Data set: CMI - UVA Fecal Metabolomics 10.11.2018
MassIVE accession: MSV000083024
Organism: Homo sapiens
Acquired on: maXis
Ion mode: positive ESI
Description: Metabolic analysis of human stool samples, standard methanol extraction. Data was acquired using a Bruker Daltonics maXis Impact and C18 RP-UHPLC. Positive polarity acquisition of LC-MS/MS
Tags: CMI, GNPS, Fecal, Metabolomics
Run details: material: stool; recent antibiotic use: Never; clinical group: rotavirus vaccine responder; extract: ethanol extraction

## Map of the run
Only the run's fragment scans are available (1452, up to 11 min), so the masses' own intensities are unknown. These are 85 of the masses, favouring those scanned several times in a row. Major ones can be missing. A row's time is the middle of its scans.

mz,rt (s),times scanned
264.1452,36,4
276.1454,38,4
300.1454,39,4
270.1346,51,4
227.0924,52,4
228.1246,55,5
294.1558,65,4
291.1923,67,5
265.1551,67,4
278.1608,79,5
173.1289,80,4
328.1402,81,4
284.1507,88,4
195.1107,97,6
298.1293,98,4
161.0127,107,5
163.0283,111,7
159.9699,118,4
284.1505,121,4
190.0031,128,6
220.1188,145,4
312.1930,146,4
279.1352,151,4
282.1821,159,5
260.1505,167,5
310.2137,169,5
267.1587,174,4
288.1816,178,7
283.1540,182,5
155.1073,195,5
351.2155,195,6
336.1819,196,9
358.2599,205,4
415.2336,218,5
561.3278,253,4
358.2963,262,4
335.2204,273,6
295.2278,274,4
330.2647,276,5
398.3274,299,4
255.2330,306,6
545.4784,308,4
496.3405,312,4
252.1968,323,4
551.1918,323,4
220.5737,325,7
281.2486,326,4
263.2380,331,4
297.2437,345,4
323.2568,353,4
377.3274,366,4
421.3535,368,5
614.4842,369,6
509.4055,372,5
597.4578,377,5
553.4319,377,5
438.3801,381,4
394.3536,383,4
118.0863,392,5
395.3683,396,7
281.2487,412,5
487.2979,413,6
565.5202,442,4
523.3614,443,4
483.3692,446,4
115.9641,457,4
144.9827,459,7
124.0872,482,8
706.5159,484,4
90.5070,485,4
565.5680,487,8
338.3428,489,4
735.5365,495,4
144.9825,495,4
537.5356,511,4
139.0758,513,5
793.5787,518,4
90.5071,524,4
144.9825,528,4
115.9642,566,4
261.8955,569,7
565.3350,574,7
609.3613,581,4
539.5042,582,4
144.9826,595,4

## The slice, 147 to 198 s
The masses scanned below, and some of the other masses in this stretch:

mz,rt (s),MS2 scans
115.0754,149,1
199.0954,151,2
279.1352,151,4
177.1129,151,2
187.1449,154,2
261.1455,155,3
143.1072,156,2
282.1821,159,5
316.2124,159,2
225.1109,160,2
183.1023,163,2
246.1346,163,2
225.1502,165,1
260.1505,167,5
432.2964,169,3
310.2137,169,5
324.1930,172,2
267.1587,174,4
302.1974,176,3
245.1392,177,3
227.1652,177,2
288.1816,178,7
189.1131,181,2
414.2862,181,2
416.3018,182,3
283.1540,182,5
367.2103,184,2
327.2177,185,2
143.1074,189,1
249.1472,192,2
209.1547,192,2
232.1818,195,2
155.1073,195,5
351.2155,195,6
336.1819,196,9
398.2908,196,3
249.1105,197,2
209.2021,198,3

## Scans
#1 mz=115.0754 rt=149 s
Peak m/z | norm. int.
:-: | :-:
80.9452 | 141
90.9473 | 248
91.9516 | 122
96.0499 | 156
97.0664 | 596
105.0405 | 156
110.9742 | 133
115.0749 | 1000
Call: Composition C6H11O2+; not identified further. This scan alone may not settle the call.

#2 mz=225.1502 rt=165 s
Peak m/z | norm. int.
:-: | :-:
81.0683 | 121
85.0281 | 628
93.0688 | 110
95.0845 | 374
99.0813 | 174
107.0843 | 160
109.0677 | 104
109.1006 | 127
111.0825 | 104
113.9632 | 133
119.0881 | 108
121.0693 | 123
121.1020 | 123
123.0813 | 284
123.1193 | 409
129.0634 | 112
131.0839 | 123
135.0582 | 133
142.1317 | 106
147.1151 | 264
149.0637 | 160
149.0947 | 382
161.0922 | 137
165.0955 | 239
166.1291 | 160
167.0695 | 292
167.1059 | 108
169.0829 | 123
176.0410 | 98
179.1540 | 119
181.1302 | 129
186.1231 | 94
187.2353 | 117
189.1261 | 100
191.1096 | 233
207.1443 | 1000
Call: Best ion formula, uncertain: C13H21O3+. This scan alone may not settle the call. Much of the strong signal is not assigned to this ion.

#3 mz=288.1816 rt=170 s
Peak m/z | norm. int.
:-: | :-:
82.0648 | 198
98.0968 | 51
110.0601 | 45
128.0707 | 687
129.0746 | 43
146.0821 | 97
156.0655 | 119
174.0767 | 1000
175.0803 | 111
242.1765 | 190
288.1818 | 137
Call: Likely formula C14H25NO5 ([M+H]+, ion C14H26NO5+). Confidence 0.96. Likely class: Carboxylic acids and derivatives.
Assigned peaks: m/z 82.0648 C5H8N+; m/z 98.0968 C6H12N+ loss of C8H14O5; m/z 110.0601 C6H8NO+ loss of C8H18O4; m/z 128.0707 C6H10NO2+ loss of C8H16O3; m/z 146.0821 C6H12NO3+ loss of C8H14O2; m/z 156.0655 C7H10NO3+ loss of C7H16O2; m/z 174.0767 C7H12NO4+ loss of C7H14O; m/z 242.1765 C13H24NO3+ loss of CH2O2; m/z 288.1818 C14H26NO5+ (precursor)

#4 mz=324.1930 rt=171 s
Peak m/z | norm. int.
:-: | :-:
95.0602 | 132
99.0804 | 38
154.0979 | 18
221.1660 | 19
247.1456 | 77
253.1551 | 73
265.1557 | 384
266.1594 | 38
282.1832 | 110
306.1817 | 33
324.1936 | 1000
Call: Best ion formula, uncertain: C16H26N3O4+. Confidence 0.83.
Assigned peaks: m/z 95.0602 C5H7N2+; m/z 99.0804 C6H11O+; m/z 154.0979 C7H12N3O+ loss of C9H14O3; m/z 221.1660 C13H21N2O+ loss of C3H5NO3; m/z 247.1456 C14H19N2O2+ loss of C2H7NO2; m/z 253.1551 C13H21N2O3+ loss of C3H5NO; m/z 265.1557 C14H21N2O3+ loss of C2H5NO; m/z 306.1817 C16H24N3O3+ loss of H2O; m/z 324.1936 C16H26N3O4+ (precursor)

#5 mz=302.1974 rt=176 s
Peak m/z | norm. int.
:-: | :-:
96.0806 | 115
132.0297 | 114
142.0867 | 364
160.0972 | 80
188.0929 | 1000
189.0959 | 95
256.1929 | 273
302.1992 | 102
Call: Likely formula C15H27NO5 ([M+H]+, ion C15H28NO5+). Confidence 0.99. Likely class: Carboxylic acids and derivatives.
Assigned peaks: m/z 96.0806 C6H10N+; m/z 132.0297 C4H6NO4+ loss of C11H22O; m/z 142.0867 C7H12NO2+ loss of C8H16O3; m/z 160.0972 C7H14NO3+ loss of C8H14O2; m/z 188.0929 C8H14NO4+ loss of C7H14O; m/z 302.1992 C15H28NO5+ (precursor)

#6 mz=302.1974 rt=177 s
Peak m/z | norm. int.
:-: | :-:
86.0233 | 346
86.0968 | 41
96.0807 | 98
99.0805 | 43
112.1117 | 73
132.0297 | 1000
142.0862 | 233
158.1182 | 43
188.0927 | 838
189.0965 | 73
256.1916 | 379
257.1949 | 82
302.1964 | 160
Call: Likely formula C15H27NO5 ([M+H]+, ion C15H28NO5+). Confidence 0.98. Likely class: Carboxylic acids and derivatives.
Assigned peaks: m/z 86.0233 C3H4NO2+; m/z 86.0968 C5H12N+; m/z 96.0807 C6H10N+; m/z 99.0805 C6H11O+; m/z 112.1117 C7H14N+ loss of C8H14O5; m/z 132.0297 C4H6NO4+ loss of C11H22O; m/z 142.0862 C7H12NO2+ loss of C8H16O3; m/z 158.1182 C8H16NO2+ loss of C7H12O3; m/z 188.0927 C8H14NO4+ loss of C7H14O; m/z 256.1916 C14H26NO3+ loss of CH2O2; m/z 302.1964 C15H28NO5+ (precursor)

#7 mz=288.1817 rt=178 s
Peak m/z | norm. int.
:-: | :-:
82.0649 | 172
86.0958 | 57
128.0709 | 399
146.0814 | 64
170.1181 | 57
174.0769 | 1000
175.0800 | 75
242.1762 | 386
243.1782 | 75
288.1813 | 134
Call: Likely formula C14H25NO5 ([M+H]+, ion C14H26NO5+). Confidence 0.99. Likely class: Carboxylic acids and derivatives.
Assigned peaks: m/z 82.0649 C5H8N+; m/z 86.0958 C5H12N+; m/z 128.0709 C6H10NO2+ loss of C8H16O3; m/z 146.0814 C6H12NO3+ loss of C8H14O2; m/z 170.1181 C9H16NO2+ loss of C5H10O3; m/z 174.0769 C7H12NO4+ loss of C7H14O; m/z 242.1762 C13H24NO3+ loss of CH2O2; m/z 288.1813 C14H26NO5+ (precursor)

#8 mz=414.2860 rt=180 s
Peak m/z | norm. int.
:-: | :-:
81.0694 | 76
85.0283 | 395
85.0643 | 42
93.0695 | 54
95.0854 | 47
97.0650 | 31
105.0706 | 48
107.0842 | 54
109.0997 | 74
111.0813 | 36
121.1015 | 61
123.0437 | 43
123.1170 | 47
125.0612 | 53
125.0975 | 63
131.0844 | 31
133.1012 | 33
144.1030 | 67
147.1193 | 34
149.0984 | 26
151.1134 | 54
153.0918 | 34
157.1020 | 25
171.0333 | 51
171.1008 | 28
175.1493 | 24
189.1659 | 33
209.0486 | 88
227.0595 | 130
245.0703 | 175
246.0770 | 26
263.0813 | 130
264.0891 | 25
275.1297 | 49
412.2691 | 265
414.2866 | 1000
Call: acylcarnitine; CAR 15:2;O2; C22H39NO6; [M+H]+.
Assigned peaks: m/z 81.0694 C6H9+; m/z 85.0283 C4H5O2+; m/z 85.0643 C5H9O+; m/z 93.0695 C7H9+; m/z 95.0854 C7H11+; m/z 97.0650 C6H9O+; m/z 105.0706 C8H9+; m/z 111.0813 C7H11O+; m/z 121.1015 C9H13+; m/z 123.0437 C7H7O2+; m/z 123.1170 C9H15+; m/z 133.1012 C10H13+; m/z 144.1030 C7H14NO2+; m/z 153.0918 C9H13O2+; m/z 157.1020 C12H13+; m/z 175.1493 C13H19+; m/z 414.2866 C22H40NO6+ (precursor)

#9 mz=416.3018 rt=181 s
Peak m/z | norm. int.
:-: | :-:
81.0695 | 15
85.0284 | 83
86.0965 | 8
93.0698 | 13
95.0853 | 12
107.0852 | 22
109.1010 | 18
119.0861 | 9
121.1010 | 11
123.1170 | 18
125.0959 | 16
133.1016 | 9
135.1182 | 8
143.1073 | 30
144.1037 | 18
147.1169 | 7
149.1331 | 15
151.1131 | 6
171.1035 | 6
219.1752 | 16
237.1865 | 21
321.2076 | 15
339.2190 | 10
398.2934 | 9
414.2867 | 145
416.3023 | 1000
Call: Level 3: CAR 15:1;O2 | C22H41NO6 | [M+H]+.
Assigned peaks: m/z 81.0695 C6H9+; m/z 85.0284 C4H5O2+; m/z 86.0965 C5H12N+; m/z 93.0698 C7H9+; m/z 95.0853 C7H11+; m/z 107.0852 C8H11+; m/z 109.1010 C8H13+; m/z 119.0861 C9H11+; m/z 121.1010 C9H13+; m/z 123.1170 C9H15+; m/z 125.0959 C8H13O+; m/z 133.1016 C10H13+; m/z 135.1182 C10H15+; m/z 143.1073 C8H15O2+; m/z 147.1169 C11H15+; m/z 149.1331 C11H17+; m/z 151.1131 C10H15O+; m/z 219.1752 C15H23O+; m/z 237.1865 C15H25O2+ loss of C7H17NO4; m/z 321.2076 C19H29O4+; m/z 416.3023 C22H42NO6+ (precursor)

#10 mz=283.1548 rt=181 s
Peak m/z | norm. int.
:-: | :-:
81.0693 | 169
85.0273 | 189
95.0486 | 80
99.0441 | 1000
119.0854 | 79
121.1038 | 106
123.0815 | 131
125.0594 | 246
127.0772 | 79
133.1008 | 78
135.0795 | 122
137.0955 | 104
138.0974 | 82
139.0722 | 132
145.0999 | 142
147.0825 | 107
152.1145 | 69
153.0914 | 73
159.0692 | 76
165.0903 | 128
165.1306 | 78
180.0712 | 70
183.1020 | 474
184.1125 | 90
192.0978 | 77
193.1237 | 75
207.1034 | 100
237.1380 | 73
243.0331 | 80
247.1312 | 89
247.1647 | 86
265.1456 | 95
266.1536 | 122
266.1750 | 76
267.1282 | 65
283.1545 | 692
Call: Composition C15H23O5+; not identified further. Confidence 0.98.
Assigned peaks: m/z 81.0693 C6H9+; m/z 95.0486 C6H7O+ loss of C9H16O4; m/z 99.0441 C5H7O2+ loss of C10H16O3; m/z 119.0854 C9H11+ loss of C6H12O5; m/z 123.0815 C8H11O+ loss of C7H12O4; m/z 125.0594 C7H9O2+ loss of C8H14O3; m/z 133.1008 C10H13+ loss of C5H10O5; m/z 137.0955 C9H13O+ loss of C6H10O4; m/z 153.0914 C9H13O2+ loss of C6H10O3; m/z 183.1020 C10H15O3+ loss of C5H8O2; m/z 193.1237 C12H17O2+ loss of C3H6O3; m/z 283.1545 C15H23O5+ (precursor)

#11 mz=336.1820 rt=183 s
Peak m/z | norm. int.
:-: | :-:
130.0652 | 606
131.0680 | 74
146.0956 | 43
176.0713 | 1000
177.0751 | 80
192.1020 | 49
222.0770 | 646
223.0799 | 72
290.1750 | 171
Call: Likely formula C18H25NO5 ([M+H]+, ion C18H26NO5+). Confidence 0.97. Likely class: Carboxylic acids and derivatives.
Ranked candidates for C18H25NO5 [M+H]+: CCCCCC(=O)CC(NC(Cc1ccccc1)C(=O)O)C(=O)O (in silico) (0.17); other (0.83)
Assigned peaks: m/z 130.0652 C9H8N+; m/z 176.0713 C10H10NO2+ loss of C8H16O3; m/z 192.1020 C11H14NO2+ loss of C7H12O3; m/z 222.0770 C11H12NO4+ loss of C7H14O; m/z 290.1750 C17H24NO3+ loss of CH2O2

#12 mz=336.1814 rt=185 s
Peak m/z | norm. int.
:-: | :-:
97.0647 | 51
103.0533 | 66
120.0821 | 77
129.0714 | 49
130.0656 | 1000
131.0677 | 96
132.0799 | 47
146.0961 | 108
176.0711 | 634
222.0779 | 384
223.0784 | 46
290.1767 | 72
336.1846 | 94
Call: Likely formula C18H25NO5 ([M+H]+, ion C18H26NO5+). Confidence 0.95. Likely class: Carboxylic acids and derivatives.
Ranked candidates for C18H25NO5 [M+H]+: CCCCCC(=O)CC(NC(Cc1ccccc1)C(=O)O)C(=O)O (in silico) (0.17); other (0.83)
Assigned peaks: m/z 97.0647 C6H9O+; m/z 130.0656 C9H8N+; m/z 146.0961 C10H12N+ loss of C8H14O5; m/z 176.0711 C10H10NO2+ loss of C8H16O3; m/z 290.1767 C17H24NO3+ loss of CH2O2; m/z 336.1846 C18H26NO5+ (precursor)

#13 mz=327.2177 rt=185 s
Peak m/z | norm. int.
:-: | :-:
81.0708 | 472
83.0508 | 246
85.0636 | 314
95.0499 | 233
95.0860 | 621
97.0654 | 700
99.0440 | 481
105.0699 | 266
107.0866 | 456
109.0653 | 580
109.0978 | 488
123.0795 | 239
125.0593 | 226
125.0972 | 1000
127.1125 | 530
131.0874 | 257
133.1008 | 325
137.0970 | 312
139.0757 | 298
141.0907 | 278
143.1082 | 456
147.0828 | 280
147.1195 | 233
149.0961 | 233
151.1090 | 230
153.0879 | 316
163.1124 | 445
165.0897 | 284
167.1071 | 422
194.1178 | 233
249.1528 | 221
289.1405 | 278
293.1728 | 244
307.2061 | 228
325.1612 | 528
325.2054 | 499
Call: Composition C18H31O5+; not identified further. Confidence 0.93.
Ranked candidates for C18H30O5 [M+H]+: Antibiotic A 121, C=CC(C)(C)C1(C)OC=CC1(C)CC(=O)C(O)C(OC)C(C)O (0.18); COC1C=CC(C)(O)CCC(=O)OC(C)C(C)CCC=C1CO (0.09); Albocycline C, COC1C=CC(C)(O)CCC(=O)OC(C)C(C)(O)CCC=C1C (0.08); other (0.65)
Assigned peaks: m/z 81.0708 C6H9+; m/z 95.0499 C6H7O+; m/z 95.0860 C7H11+; m/z 97.0654 C6H9O+; m/z 99.0440 C5H7O2+; m/z 105.0699 C8H9+; m/z 107.0866 C8H11+; m/z 109.0653 C7H9O+; m/z 125.0593 C7H9O2+; m/z 125.0972 C8H13O+; m/z 127.1125 C8H15O+; m/z 133.1008 C10H13+ loss of C8H18O5; m/z 137.0970 C9H13O+ loss of C9H18O4; m/z 139.0757 C8H11O2+ loss of C10H20O3; m/z 141.0907 C8H13O2+ loss of C10H18O3; m/z 149.0961 C10H13O+ loss of C8H18O4; m/z 163.1124 C11H15O+ loss of C7H16O4; m/z 167.1071 C10H15O2+ loss of C8H16O3

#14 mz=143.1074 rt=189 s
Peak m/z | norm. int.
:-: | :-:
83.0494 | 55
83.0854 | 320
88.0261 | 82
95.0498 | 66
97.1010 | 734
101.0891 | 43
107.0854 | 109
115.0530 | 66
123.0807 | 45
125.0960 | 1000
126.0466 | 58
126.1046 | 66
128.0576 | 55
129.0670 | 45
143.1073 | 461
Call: Composition C8H15O2+; not identified further. Confidence 1.00.
Assigned peaks: m/z 83.0494 C5H7O+ loss of C3H8O; m/z 83.0854 C6H11+ loss of C2H4O2; m/z 95.0498 C6H7O+; m/z 97.1010 C7H13+ loss of CH2O2; m/z 107.0854 C8H11+ loss of 2 H2O; m/z 125.0960 C8H13O+ loss of H2O; m/z 143.1073 C8H15O2+ (precursor)

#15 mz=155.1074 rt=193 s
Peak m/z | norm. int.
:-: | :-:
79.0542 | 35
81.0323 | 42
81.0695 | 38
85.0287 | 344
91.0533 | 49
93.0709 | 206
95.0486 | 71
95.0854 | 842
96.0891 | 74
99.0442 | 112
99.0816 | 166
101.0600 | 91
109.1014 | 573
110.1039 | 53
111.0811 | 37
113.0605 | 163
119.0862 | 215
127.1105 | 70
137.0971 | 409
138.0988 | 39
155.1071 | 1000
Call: Composition C9H15O2+; not identified further. Confidence 1.00.
Assigned peaks: m/z 79.0542 C6H7+ loss of C3H8O2; m/z 81.0695 C6H9+ loss of C3H6O2; m/z 85.0287 C4H5O2+ loss of C5H10; m/z 93.0709 C7H9+ loss of C2H6O2; m/z 95.0486 C6H7O+ loss of C3H8O; m/z 95.0854 C7H11+ loss of C2H4O2; m/z 99.0442 C5H7O2+ loss of C4H8; m/z 99.0816 C6H11O+ loss of C3H4O; m/z 101.0600 C5H9O2+ loss of C4H6; m/z 109.1014 C8H13+ loss of CH2O2; m/z 111.0811 C7H11O+ loss of C2H4O; m/z 113.0605 C6H9O2+ loss of C3H6; m/z 119.0862 C9H11+ loss of 2 H2O; m/z 137.0971 C9H13O+ loss of H2O; m/z 155.1071 C9H15O2+ (precursor)

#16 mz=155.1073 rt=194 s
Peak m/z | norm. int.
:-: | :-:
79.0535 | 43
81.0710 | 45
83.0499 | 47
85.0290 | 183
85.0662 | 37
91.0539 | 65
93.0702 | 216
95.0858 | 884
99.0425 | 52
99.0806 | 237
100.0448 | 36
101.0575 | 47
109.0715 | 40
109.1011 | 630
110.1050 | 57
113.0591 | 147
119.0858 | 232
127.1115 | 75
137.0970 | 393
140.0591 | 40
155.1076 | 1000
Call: Composition C9H15O2+; not identified further. Confidence 1.00.
Assigned peaks: m/z 79.0535 C6H7+ loss of C3H8O2; m/z 81.0710 C6H9+ loss of C3H6O2; m/z 83.0499 C5H7O+ loss of C4H8O; m/z 85.0290 C4H5O2+ loss of C5H10; m/z 91.0539 C7H7+; m/z 93.0702 C7H9+ loss of C2H6O2; m/z 95.0858 C7H11+ loss of C2H4O2; m/z 99.0806 C6H11O+ loss of C3H4O; m/z 109.1011 C8H13+ loss of CH2O2; m/z 113.0591 C6H9O2+ loss of C3H6; m/z 119.0858 C9H11+ loss of 2 H2O; m/z 127.1115 C8H15O+ loss of CO; m/z 137.0970 C9H13O+ loss of H2O; m/z 155.1076 C9H15O2+ (precursor)

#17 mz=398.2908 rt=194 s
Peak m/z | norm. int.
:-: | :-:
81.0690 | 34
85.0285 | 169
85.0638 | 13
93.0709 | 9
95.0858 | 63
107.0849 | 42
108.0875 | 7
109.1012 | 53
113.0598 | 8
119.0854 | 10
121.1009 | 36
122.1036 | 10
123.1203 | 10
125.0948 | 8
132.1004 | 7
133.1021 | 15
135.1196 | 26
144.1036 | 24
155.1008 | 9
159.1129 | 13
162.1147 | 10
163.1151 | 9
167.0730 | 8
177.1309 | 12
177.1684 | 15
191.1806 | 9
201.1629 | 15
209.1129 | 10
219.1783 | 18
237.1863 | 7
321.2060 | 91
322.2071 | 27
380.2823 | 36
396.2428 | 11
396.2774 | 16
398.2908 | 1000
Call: Level 3: CAR 15:2;O | C22H39NO5 | [M+H]+. Only the carbons, unsaturation and extra oxygens of the chain are known.
Assigned peaks: m/z 85.0285 C4H5O2+; m/z 93.0709 C7H9+; m/z 95.0858 C7H11+; m/z 107.0849 C8H11+; m/z 109.1012 C8H13+; m/z 113.0598 C6H9O2+; m/z 119.0854 C9H11+; m/z 121.1009 C9H13+; m/z 133.1021 C10H13+; m/z 191.1806 C14H23+; m/z 237.1863 C15H25O2+ loss of C7H15NO3; m/z 321.2060 C19H29O4+; m/z 398.2908 C22H40NO5+ (precursor)

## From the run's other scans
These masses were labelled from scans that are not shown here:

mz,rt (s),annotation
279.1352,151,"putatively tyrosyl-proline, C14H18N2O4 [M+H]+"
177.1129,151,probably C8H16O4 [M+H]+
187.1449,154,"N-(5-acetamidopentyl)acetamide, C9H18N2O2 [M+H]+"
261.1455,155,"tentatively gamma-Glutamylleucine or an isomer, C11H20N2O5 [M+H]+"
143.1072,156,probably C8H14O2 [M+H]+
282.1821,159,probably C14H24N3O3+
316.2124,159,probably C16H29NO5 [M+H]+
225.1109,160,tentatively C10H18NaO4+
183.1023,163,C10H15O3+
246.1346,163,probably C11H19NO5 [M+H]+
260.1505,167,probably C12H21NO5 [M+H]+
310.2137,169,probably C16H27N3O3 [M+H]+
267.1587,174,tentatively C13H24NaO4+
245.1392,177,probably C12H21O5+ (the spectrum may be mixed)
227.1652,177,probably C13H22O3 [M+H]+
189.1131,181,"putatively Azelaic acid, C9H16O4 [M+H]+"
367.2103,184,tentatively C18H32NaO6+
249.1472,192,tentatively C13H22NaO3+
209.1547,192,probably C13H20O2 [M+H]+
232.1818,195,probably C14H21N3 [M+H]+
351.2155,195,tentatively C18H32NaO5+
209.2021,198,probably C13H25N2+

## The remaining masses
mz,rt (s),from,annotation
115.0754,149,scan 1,probably C6H11O2+
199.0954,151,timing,probably [M+Na]+ of the molecule that gives 177.1129 (C8H16O4)
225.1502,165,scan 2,tentatively C13H21O3+ (the spectrum may be mixed)
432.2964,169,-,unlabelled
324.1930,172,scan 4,tentatively C16H26N3O4+
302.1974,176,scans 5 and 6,probably C15H27NO5 [M+H]+
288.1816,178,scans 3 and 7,probably C14H25NO5 [M+H]+
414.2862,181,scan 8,"CAR 15:2;O2, C22H39NO6 [M+H]+"
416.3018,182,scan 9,"CAR 15:1;O2, C22H41NO6 [M+H]+"
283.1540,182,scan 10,C15H23O5+
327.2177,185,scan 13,C18H31O5+
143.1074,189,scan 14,C8H15O2+
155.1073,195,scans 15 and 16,C9H15O2+
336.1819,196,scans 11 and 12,probably C18H25NO5 [M+H]+
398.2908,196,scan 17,"CAR 15:2;O, C22H39NO5 [M+H]+"
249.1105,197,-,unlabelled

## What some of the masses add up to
- At 151 s, 2 masses probably come from one molecule, C8H16O4: 177.1129 [M+H]+ and 199.0954 [M+Na]+.